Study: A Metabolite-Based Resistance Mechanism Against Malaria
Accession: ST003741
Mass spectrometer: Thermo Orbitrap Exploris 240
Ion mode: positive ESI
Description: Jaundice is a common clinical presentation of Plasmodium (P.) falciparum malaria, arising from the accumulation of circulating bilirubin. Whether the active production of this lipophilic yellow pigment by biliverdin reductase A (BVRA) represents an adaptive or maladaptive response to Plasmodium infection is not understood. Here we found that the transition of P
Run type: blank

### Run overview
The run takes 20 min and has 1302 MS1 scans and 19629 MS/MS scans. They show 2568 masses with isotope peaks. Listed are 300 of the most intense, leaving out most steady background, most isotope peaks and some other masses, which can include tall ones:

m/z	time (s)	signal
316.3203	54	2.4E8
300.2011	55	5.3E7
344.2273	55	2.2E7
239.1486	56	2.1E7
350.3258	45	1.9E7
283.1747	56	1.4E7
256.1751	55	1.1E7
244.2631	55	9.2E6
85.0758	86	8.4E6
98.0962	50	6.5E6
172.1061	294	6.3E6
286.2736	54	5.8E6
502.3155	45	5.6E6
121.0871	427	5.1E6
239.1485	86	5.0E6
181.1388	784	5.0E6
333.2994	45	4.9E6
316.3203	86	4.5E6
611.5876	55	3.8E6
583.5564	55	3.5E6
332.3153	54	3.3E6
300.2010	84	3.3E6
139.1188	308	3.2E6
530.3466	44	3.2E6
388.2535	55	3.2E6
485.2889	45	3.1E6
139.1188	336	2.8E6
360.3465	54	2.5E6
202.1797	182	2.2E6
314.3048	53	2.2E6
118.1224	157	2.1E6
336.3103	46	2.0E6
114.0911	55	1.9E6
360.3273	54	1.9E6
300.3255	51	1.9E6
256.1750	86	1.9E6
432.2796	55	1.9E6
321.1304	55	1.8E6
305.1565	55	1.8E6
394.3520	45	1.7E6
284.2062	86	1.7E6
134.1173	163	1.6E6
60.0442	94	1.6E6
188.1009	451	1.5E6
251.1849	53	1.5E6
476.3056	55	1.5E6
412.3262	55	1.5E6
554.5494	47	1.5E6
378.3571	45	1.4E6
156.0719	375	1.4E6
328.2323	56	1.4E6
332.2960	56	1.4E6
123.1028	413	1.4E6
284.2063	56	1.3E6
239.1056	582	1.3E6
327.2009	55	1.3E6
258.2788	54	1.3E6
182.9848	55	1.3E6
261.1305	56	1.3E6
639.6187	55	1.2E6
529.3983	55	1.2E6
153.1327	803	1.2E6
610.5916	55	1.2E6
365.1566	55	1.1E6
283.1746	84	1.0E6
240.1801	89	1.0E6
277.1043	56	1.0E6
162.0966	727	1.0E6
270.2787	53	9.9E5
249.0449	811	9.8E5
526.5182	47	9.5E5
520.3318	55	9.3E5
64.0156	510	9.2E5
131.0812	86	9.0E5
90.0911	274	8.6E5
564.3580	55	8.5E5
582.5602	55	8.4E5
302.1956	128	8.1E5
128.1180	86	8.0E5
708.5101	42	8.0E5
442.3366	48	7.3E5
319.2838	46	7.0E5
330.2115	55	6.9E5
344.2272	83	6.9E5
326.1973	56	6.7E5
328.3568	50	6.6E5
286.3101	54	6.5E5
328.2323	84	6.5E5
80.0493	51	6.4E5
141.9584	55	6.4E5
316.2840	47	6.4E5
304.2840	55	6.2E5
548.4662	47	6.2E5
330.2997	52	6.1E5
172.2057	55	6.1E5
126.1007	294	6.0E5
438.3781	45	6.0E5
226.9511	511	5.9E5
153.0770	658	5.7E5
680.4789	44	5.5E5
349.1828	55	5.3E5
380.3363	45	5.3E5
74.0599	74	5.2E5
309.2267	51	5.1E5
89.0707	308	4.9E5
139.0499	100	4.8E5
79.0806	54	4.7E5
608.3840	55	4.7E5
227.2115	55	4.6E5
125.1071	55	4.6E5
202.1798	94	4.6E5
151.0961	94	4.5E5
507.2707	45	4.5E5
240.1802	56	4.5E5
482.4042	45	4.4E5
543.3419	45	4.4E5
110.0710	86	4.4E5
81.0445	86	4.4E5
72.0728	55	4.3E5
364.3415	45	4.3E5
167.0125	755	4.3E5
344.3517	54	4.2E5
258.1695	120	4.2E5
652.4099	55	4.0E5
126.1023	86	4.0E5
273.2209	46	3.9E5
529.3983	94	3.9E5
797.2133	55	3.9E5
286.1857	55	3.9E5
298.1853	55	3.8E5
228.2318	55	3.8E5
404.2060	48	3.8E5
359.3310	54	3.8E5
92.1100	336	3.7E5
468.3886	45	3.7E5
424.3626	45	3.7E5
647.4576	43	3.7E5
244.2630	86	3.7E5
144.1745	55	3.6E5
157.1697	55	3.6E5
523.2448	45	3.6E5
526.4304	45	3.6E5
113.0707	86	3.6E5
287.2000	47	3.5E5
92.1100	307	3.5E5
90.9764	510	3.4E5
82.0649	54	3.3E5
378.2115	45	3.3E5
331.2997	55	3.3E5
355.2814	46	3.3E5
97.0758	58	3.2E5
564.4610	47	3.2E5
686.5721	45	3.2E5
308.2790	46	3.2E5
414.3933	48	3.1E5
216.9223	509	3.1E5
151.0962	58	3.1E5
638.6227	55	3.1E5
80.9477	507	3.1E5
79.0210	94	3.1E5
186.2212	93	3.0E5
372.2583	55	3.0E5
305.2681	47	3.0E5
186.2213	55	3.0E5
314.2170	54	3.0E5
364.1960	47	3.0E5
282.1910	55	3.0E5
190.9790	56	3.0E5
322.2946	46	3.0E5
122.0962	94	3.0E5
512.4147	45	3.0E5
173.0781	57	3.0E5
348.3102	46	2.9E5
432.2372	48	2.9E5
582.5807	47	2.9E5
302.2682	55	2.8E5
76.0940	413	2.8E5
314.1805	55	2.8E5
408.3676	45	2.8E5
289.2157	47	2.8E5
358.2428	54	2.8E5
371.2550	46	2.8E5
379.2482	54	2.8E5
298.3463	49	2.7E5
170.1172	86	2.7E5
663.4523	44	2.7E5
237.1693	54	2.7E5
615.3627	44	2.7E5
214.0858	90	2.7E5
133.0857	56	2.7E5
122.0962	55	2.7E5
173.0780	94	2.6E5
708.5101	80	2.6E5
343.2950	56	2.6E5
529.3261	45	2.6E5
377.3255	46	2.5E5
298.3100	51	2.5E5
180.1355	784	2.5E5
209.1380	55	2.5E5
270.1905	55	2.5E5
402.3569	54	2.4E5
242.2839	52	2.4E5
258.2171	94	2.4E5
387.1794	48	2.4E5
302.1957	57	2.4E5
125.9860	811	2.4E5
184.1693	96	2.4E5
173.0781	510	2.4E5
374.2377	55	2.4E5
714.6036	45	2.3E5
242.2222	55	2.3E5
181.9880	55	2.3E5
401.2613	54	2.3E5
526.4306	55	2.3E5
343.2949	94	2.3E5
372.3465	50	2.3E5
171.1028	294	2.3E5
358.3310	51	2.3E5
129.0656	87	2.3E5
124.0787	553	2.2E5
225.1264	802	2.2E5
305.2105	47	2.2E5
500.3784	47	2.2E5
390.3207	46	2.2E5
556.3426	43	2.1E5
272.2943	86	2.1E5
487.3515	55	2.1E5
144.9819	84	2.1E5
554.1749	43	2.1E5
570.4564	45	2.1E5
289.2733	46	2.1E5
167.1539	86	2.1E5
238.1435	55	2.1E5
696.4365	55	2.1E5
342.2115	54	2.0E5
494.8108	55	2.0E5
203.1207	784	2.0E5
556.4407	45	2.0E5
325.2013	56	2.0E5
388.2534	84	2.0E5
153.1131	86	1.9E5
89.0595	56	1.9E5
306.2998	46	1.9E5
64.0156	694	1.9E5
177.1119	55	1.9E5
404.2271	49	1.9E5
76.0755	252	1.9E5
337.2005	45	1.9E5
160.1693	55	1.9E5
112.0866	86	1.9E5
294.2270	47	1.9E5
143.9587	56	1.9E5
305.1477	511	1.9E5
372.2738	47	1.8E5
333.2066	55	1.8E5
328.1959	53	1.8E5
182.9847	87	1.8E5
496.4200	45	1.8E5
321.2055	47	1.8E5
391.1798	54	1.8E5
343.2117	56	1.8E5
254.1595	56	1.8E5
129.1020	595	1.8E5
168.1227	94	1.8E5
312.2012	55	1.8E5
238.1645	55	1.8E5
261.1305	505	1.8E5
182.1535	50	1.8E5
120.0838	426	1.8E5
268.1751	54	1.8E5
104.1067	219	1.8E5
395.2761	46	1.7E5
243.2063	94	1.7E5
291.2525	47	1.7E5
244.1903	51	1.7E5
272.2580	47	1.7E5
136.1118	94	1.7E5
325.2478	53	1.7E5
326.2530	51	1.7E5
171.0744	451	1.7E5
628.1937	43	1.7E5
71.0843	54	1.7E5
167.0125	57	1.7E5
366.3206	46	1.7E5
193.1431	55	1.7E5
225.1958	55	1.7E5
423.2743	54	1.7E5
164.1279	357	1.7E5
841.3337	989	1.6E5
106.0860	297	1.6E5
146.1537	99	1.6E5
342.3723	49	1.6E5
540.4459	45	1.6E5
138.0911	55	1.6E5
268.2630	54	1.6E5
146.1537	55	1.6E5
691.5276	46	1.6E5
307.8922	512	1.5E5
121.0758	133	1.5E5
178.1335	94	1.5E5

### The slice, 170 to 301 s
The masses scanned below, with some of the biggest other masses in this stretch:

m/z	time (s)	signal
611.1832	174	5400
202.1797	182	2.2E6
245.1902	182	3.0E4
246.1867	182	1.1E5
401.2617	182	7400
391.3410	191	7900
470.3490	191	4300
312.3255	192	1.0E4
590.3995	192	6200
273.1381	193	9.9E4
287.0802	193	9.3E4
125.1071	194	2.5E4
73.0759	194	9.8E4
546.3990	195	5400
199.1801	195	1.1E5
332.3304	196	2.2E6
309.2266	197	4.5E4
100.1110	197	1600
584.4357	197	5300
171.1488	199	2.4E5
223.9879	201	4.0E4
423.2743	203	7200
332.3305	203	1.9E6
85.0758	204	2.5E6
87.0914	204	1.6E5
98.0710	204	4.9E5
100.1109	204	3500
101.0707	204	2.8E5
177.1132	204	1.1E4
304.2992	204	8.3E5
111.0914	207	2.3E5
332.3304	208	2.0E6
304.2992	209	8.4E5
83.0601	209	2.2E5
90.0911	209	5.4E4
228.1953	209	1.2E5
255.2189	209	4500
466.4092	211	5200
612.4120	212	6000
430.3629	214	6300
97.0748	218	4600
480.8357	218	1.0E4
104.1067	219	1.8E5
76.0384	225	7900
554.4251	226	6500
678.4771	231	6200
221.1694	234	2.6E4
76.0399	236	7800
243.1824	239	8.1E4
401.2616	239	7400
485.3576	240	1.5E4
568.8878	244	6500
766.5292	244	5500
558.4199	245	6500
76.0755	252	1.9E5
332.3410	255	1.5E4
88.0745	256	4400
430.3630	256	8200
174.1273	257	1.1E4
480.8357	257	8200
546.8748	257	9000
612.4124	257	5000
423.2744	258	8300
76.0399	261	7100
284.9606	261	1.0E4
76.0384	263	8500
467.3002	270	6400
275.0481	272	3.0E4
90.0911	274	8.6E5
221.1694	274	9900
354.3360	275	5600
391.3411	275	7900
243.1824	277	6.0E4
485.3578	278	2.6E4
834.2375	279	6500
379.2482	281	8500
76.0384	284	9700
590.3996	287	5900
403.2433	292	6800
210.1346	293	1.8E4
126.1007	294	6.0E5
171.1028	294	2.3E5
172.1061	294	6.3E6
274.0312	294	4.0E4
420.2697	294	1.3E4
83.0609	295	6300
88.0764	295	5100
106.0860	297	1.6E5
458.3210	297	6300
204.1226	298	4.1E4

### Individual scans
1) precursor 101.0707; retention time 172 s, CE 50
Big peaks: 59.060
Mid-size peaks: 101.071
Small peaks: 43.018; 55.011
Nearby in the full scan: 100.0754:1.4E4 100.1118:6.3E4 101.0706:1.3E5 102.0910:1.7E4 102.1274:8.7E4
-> C4H9N2O+; most likely C4H8N2O as [M+H]+. No structure assigned.
Annotated peaks: 43.018 C2H3O+ (loss of C2H6N2); 59.060 C2H7N2+ (loss of C2H2O); 101.071 C4H9N2O+ (precursor)

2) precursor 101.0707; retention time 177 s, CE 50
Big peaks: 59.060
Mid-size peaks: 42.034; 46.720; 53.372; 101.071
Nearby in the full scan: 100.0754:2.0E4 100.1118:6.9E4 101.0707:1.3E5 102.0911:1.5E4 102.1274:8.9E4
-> Ion formula C4H9N2O+; adduct and structure open.
Annotated peaks: 42.034 C2H4N+ (loss of C2H5NO); 59.060 C2H7N2+ (loss of C2H2O); 101.071 C4H9N2O+ (precursor)

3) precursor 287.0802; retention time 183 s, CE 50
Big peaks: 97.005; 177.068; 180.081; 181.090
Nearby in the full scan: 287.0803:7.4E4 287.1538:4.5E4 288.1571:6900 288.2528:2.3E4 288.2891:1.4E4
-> Tentative composition C9H21O6P2+. This scan alone may not settle the call.
Annotated peaks: 97.005 CH6O3P+; 177.068 C7H14O3P+

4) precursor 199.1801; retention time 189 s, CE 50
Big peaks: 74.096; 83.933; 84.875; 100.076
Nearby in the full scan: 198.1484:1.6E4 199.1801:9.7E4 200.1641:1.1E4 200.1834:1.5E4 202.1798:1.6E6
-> C11H23N2O+; most likely C11H22N2O as [M+H]+. No structure assigned.
Possible structures for C11H22N2O [M+H]+ (probability): 3-cyclohexyl-1,1-diethylurea, CCN(CC)C(=O)NC1CCCCC1 (26%); not listed (74%)
Annotated peaks: 74.096 C4H12N+; 100.076 C5H10NO+ (loss of C6H13N)

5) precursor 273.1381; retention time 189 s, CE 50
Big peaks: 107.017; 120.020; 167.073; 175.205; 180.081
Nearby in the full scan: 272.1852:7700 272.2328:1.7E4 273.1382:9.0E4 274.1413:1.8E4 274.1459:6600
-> Ion formula C19H17N2+; adduct and structure open. This scan alone may not settle the call.
Possible structures for C19H16N2 [M+H]+ (probability): N,N'-diphenylbenzenecarboximidamide, c1ccc(N=C(Nc2ccccc2)c2ccccc2)cc1 (21%); N-(benzhydrylideneamino)aniline, c1ccc(NN=C(c2ccccc2)c2ccccc2)cc1 (5%); not listed (74%)
Annotated peaks: 167.073 C12H9N+•; 180.081 C13H10N+ (loss of C6H7N)

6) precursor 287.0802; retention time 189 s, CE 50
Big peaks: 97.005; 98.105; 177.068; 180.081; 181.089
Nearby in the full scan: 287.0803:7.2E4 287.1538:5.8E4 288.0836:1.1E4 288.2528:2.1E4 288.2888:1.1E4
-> Tentative composition C9H21O6P2+. This scan alone may not settle the call. Much of the strong signal is not assigned to this ion. The spectrum may be mixed.

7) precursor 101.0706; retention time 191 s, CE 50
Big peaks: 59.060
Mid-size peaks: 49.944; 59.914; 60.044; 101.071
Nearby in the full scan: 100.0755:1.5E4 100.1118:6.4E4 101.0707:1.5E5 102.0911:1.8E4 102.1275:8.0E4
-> C4H9N2O+; most likely C4H8N2O as [M+H]+. No structure assigned. This scan alone may not settle the call.
Possible structures for C4H8N2O [M+H]+ (probability): N-(methyliminomethyl)acetamide, CN=CNC(C)=O (7%); N-(1-aminoethylidene)acetamide, CC(=O)N=C(C)N (5%); not listed (88%)
Annotated peaks: 59.060 C2H7N2+ (loss of C2H2O); 60.044 C2H6NO+ (loss of C2H3N); 101.071 C4H9N2O+ (precursor)

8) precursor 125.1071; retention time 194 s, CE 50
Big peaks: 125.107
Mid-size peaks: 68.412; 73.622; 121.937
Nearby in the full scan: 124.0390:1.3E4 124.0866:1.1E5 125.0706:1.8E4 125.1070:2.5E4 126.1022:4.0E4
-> Tentative composition C7H13N2+. Another ion of the same compound would help confirm this. The spectrum may be mixed.

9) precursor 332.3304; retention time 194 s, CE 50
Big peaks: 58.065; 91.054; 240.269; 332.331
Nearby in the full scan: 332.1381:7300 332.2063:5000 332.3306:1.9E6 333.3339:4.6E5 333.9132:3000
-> [M]+ of C23H42N: Benzyl-dimethyl-tetradecylammonium, CCCCCCCCCCCCCC[N+](C)(C)Cc1ccccc1, or an isomer much like it.
Annotated peaks: 58.065 C3H8N+; 91.054 C7H7+; 240.269 C16H34N+ (loss of C7H8); 332.331 C23H42N+ (precursor)

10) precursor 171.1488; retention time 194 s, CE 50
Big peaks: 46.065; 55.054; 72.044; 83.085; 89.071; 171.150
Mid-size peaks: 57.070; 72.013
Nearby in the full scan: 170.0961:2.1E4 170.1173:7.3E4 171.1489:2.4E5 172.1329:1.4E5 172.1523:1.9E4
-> 3-Cyclohexyl-1,1-dimethylurea, CN(C)C(=O)NC1CCCCC1; C9H18N2O, [M+H]+. No standard was run.
Possible structures for C9H18N2O [M+H]+ (probability): 3-Cyclohexyl-1,1-dimethylurea, CN(C)C(=O)NC1CCCCC1 (92%); not listed (8%)
Annotated peaks: 46.065 C2H8N+; 55.054 C4H7+; 57.070 C4H9+; 72.044 C3H6NO+ (loss of C6H13N); 83.085 C6H11+ (*C1CCCCC1); 89.071 C3H9N2O+ (loss of C6H10); 171.150 C9H19N2O+ (precursor)

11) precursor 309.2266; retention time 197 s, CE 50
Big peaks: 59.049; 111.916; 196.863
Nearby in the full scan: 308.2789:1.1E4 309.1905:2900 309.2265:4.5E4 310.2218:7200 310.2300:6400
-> Ion formula C15H33O6+; adduct and structure open.
Possible structures for C15H32O6 [M+H]+ (probability): PPG (5), CC(O)COC(C)COC(C)COC(C)COC(C)CO (28%); not listed (72%)
Annotated peaks: 59.049 C3H7O+

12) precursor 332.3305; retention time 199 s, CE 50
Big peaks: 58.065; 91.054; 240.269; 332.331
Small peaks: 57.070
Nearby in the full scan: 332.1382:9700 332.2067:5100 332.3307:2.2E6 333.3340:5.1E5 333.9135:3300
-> [M]+ of C23H42N: Benzyl-dimethyl-tetradecylammonium, CCCCCCCCCCCCCC[N+](C)(C)Cc1ccccc1, or an isomer much like it. Likely class: Benzene and substituted derivatives.
Annotated peaks: 58.065 C3H8N+; 91.054 C7H7+; 240.269 C16H34N+ (loss of C7H8); 332.331 C23H42N+ (precursor)

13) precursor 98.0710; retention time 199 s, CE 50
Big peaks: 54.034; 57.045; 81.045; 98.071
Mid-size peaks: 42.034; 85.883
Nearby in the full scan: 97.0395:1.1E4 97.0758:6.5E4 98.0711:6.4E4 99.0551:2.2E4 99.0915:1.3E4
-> Ion formula C4H8N3+; adduct and structure open.
Annotated peaks: 42.034 C2H4N+ (loss of C2H4N2); 54.034 C3H4N+ (loss of CH4N2); 57.045 C2H5N2+ (loss of C2H3N); 81.045 C4H5N2+ (loss of NH3); 98.071 C4H8N3+ (precursor)

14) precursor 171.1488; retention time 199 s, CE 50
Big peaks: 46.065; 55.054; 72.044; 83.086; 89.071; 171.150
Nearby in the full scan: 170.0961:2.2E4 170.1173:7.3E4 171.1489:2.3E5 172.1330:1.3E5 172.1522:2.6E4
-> 3-Cyclohexyl-1,1-dimethylurea, CN(C)C(=O)NC1CCCCC1; C9H18N2O, [M+H]+. No standard was run.
Possible structures for C9H18N2O [M+H]+ (probability): 3-Cyclohexyl-1,1-dimethylurea, CN(C)C(=O)NC1CCCCC1 (92%); not listed (8%)
Annotated peaks: 46.065 C2H8N+; 55.054 C4H7+; 72.044 C3H6NO+ (loss of C6H13N); 83.086 C6H11+ (*C1CCCCC1); 89.071 C3H9N2O+ (loss of C6H10); 171.150 C9H19N2O+ (precursor)

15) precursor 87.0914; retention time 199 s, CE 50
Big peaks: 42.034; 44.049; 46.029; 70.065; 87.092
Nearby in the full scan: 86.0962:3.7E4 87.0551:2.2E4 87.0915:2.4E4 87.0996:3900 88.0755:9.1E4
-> Ion formula C4H11N2+; adduct and structure open.
Annotated peaks: 42.034 C2H4N+ (loss of C2H7N); 44.049 C2H6N+ (loss of C2H5N); 70.065 C4H8N+ (loss of NH3); 87.092 C4H11N2+ (precursor)

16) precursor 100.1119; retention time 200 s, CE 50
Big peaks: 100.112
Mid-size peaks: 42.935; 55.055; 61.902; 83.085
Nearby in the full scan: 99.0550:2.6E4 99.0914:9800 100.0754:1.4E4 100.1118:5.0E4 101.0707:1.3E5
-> Ion formula C6H14N+; adduct and structure open. Likely class: Organonitrogen compounds.
Annotated peaks: 55.055 C4H7+ (loss of C2H7N); 83.085 C6H11+ (loss of NH3); 100.112 C6H14N+ (precursor)

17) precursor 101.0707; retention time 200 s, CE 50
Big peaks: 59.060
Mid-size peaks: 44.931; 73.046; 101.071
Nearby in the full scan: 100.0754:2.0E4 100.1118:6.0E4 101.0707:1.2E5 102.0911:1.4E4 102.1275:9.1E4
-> Ion formula C4H9N2O+; adduct and structure open.
Annotated peaks: 59.060 C2H7N2+ (loss of C2H2O); 101.071 C4H9N2O+ (precursor)

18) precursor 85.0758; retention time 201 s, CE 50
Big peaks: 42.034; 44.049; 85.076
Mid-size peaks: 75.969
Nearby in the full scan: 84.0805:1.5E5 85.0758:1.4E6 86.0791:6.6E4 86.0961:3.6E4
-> Ion formula C4H9N2+; adduct and structure open.
Annotated peaks: 42.034 C2H4N+ (loss of C2H5N); 44.049 C2H6N+ (loss of C2H3N); 85.076 C4H9N2+ (precursor)

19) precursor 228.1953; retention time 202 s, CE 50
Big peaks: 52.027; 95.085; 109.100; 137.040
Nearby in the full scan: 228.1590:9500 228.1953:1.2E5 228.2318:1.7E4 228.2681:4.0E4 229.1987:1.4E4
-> Ion formula C13H26NO2+; adduct and structure open.
Annotated peaks: 95.085 C7H11+; 109.100 C8H13+

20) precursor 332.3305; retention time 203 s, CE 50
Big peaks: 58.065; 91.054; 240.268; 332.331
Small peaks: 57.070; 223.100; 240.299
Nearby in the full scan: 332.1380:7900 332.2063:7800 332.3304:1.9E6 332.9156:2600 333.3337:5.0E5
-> [M]+ of C23H42N: Benzyl-dimethyl-tetradecylammonium, CCCCCCCCCCCCCC[N+](C)(C)Cc1ccccc1, or an isomer much like it.
Annotated peaks: 58.065 C3H8N+; 91.054 C7H7+; 240.268 C16H34N+ (loss of C7H8); 332.331 C23H42N+ (precursor)

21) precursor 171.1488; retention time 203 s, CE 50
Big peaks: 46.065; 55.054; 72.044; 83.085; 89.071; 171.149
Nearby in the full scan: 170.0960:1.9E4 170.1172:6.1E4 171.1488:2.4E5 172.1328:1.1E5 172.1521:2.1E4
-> 3-Cyclohexyl-1,1-dimethylurea, CN(C)C(=O)NC1CCCCC1; C9H18N2O, [M+H]+. No standard was run.
Possible structures for C9H18N2O [M+H]+ (probability): 3-Cyclohexyl-1,1-dimethylurea, CN(C)C(=O)NC1CCCCC1 (92%); not listed (8%)
Annotated peaks: 46.065 C2H8N+; 55.054 C4H7+; 72.044 C3H6NO+ (loss of C6H13N); 83.085 C6H11+ (*C1CCCCC1); 89.071 C3H9N2O+ (loss of C6H10); 171.149 C9H19N2O+ (precursor)

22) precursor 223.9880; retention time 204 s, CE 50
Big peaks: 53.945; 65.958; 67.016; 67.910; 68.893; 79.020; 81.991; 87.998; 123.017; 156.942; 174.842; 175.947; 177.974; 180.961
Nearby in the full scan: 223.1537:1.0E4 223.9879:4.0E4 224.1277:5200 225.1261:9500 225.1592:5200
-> Reads as inorganic or metal-containing ion.

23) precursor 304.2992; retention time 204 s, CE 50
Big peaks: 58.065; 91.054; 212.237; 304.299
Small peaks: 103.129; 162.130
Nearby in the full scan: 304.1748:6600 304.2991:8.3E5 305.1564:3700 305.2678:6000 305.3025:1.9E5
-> [M]+ of C21H38N: Benzododecinium, CCCCCCCCCCCC[N+](C)(C)Cc1ccccc1, or an isomer much like it.
Annotated peaks: 58.065 C3H8N+; 91.054 C7H7+; 212.237 C14H30N+ (loss of C7H8); 304.299 C21H38N+ (precursor)

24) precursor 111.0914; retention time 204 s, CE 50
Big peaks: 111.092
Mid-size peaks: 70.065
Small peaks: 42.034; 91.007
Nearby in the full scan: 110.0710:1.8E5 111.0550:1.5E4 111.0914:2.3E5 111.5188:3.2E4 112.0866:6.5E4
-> Ion formula C6H11N2+; adduct and structure open.
Annotated peaks: 42.034 C2H4N+ (loss of C4H7N); 70.065 C4H8N+ (loss of C2H3N); 111.092 C6H11N2+ (precursor)

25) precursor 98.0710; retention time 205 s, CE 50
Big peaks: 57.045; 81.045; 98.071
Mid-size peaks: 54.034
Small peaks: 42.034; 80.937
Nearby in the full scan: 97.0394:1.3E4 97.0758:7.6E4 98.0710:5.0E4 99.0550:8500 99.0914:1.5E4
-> Ion formula C4H8N3+; adduct and structure open.
Annotated peaks: 42.034 C2H4N+ (loss of C2H4N2); 54.034 C3H4N+ (loss of CH4N2); 57.045 C2H5N2+ (loss of C2H3N); 81.045 C4H5N2+ (loss of NH3); 98.071 C4H8N3+ (precursor)

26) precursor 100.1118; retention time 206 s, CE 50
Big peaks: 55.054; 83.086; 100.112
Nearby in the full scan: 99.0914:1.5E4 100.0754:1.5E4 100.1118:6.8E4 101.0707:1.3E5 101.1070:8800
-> Ion formula C6H14N+; adduct and structure open.
Annotated peaks: 55.054 C4H7+ (loss of C2H7N); 83.086 C6H11+ (loss of NH3); 100.112 C6H14N+ (precursor)

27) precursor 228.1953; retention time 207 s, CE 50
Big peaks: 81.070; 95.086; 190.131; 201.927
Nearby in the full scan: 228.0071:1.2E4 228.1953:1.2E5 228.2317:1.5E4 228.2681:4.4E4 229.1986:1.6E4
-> Ion formula C13H26NO2+; adduct and structure open.
Annotated peaks: 81.070 C6H9+; 95.086 C7H11+

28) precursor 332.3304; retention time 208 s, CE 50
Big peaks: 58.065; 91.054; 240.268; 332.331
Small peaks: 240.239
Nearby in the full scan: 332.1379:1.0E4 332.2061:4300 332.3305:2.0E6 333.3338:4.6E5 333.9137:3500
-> [M]+ of C23H42N: Benzyl-dimethyl-tetradecylammonium, CCCCCCCCCCCCCC[N+](C)(C)Cc1ccccc1, or an isomer much like it. Likely class: Benzene and substituted derivatives.
Annotated peaks: 58.065 C3H8N+; 91.054 C7H7+; 240.268 C16H34N+ (loss of C7H8); 332.331 C23H42N+ (precursor)

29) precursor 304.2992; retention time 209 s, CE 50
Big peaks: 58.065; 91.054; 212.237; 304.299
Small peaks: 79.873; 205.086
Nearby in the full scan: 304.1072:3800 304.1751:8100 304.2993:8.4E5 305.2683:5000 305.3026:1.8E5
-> [M]+ of C21H38N: Benzododecinium, CCCCCCCCCCCC[N+](C)(C)Cc1ccccc1, or an isomer much like it.
Annotated peaks: 58.065 C3H8N+; 91.054 C7H7+; 212.237 C14H30N+ (loss of C7H8); 304.299 C21H38N+ (precursor)

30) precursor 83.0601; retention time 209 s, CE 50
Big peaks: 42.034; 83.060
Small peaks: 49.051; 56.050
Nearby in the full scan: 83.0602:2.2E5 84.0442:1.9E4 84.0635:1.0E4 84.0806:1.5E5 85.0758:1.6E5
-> Ion formula C4H7N2+; adduct and structure open.
Annotated peaks: 42.034 C2H4N+ (loss of C2H3N); 83.060 C4H7N2+ (precursor)

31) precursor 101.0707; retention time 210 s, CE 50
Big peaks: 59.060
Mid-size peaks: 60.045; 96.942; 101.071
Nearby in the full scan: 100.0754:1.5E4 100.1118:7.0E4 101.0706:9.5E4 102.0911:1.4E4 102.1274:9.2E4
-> Ion formula C4H9N2O+; adduct and structure open.
Annotated peaks: 59.060 C2H7N2+ (loss of C2H2O); 60.045 C2H6NO+ (loss of C2H3N); 101.071 C4H9N2O+ (precursor)

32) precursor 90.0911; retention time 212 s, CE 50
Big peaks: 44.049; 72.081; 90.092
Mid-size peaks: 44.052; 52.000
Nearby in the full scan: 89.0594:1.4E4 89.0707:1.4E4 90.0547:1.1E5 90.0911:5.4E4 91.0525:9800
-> Ion formula C4H12NO+; adduct and structure open.
Possible structures for C4H11NO [M+H]+ (probability): Dimethylethanolamine, CN(C)CCO (10%); 2-(ethylamino)ethanol, CCNCCO (3%); not listed (87%)
Annotated peaks: 44.049 C2H6N+ (loss of C2H6O); 72.081 C4H10N+ (loss of H2O); 90.092 C4H12NO+ (precursor)

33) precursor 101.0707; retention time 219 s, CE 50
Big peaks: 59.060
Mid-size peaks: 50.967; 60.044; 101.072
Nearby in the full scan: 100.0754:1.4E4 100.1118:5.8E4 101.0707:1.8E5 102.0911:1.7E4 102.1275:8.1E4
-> Ion formula C4H9N2O+; adduct and structure open.
Annotated peaks: 59.060 C2H7N2+ (loss of C2H2O); 60.044 C2H6NO+ (loss of C2H3N); 101.072 C4H9N2O+ (precursor)

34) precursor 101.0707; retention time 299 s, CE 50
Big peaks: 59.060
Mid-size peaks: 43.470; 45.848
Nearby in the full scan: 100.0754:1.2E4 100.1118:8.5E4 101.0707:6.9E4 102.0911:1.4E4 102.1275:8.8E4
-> Ion formula C4H9N2O+; adduct and structure open. This scan alone may not settle the call.
Annotated peaks: 59.060 C2H7N2+ (loss of C2H2O)

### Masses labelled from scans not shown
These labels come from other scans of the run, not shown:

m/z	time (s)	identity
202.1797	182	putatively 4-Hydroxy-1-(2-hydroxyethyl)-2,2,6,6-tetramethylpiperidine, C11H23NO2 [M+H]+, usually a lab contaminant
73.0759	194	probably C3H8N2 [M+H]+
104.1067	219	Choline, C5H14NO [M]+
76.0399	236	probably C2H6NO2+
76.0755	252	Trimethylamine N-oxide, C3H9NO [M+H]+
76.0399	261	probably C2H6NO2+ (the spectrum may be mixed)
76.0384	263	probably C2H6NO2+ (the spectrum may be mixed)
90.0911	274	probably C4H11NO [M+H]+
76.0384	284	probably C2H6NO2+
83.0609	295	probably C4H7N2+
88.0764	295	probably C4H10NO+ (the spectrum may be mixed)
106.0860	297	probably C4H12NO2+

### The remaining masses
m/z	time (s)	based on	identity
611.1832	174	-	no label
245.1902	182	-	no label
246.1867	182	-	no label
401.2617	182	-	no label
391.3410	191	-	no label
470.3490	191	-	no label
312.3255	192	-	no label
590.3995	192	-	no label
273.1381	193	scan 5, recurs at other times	probably C19H17N2+ (perhaps background, or a peak's tail)
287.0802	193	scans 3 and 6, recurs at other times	tentatively C9H21O6P2+ (perhaps background, or a peak's tail)
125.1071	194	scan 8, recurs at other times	tentatively C7H13N2+ (the spectrum may be mixed) (perhaps background, or a peak's tail)
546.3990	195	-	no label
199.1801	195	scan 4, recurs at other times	probably C11H22N2O [M+H]+ (perhaps background, or a peak's tail)
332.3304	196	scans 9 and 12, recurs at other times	Benzyl-dimethyl-tetradecylammonium or an isomer, C23H42N [M]+, usually a lab contaminant (perhaps background, or a peak's tail)
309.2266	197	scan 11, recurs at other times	C15H33O6+ (perhaps background, or a peak's tail)
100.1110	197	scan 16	C6H14N+
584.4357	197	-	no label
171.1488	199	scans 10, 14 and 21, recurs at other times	3-Cyclohexyl-1,1-dimethylurea, C9H18N2O [M+H]+ (perhaps background, or a peak's tail)
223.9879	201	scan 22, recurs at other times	probably an inorganic or metal-containing ion (perhaps background, or a peak's tail)
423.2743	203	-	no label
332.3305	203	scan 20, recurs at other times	Benzyl-dimethyl-tetradecylammonium or an isomer, C23H42N [M]+, usually a lab contaminant (perhaps background, or a peak's tail)
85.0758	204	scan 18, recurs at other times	C4H9N2+ (perhaps background, or a peak's tail)
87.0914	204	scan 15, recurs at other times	C4H11N2+ (perhaps background, or a peak's tail)
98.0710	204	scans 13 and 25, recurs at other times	C4H8N3+ (perhaps background, or a peak's tail)
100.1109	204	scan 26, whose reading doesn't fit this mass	no label
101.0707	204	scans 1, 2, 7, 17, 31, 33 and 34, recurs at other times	probably C4H8N2O [M+H]+ (perhaps background, or a peak's tail)
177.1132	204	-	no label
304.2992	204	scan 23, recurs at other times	Benzododecinium or an isomer, C21H38N [M]+, usually a lab contaminant (perhaps background, or a peak's tail)
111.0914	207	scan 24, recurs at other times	C6H11N2+ (perhaps background, or a peak's tail)
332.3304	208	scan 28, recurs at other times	Benzyl-dimethyl-tetradecylammonium or an isomer, C23H42N [M]+, usually a lab contaminant (perhaps background, or a peak's tail)
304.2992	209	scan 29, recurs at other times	Benzododecinium or an isomer, C21H38N [M]+, usually a lab contaminant (perhaps background, or a peak's tail)
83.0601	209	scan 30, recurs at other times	C4H7N2+ (perhaps background, or a peak's tail)
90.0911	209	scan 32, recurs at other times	C4H12NO+ (perhaps background, or a peak's tail)
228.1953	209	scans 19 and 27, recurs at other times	C13H26NO2+ (perhaps background, or a peak's tail)
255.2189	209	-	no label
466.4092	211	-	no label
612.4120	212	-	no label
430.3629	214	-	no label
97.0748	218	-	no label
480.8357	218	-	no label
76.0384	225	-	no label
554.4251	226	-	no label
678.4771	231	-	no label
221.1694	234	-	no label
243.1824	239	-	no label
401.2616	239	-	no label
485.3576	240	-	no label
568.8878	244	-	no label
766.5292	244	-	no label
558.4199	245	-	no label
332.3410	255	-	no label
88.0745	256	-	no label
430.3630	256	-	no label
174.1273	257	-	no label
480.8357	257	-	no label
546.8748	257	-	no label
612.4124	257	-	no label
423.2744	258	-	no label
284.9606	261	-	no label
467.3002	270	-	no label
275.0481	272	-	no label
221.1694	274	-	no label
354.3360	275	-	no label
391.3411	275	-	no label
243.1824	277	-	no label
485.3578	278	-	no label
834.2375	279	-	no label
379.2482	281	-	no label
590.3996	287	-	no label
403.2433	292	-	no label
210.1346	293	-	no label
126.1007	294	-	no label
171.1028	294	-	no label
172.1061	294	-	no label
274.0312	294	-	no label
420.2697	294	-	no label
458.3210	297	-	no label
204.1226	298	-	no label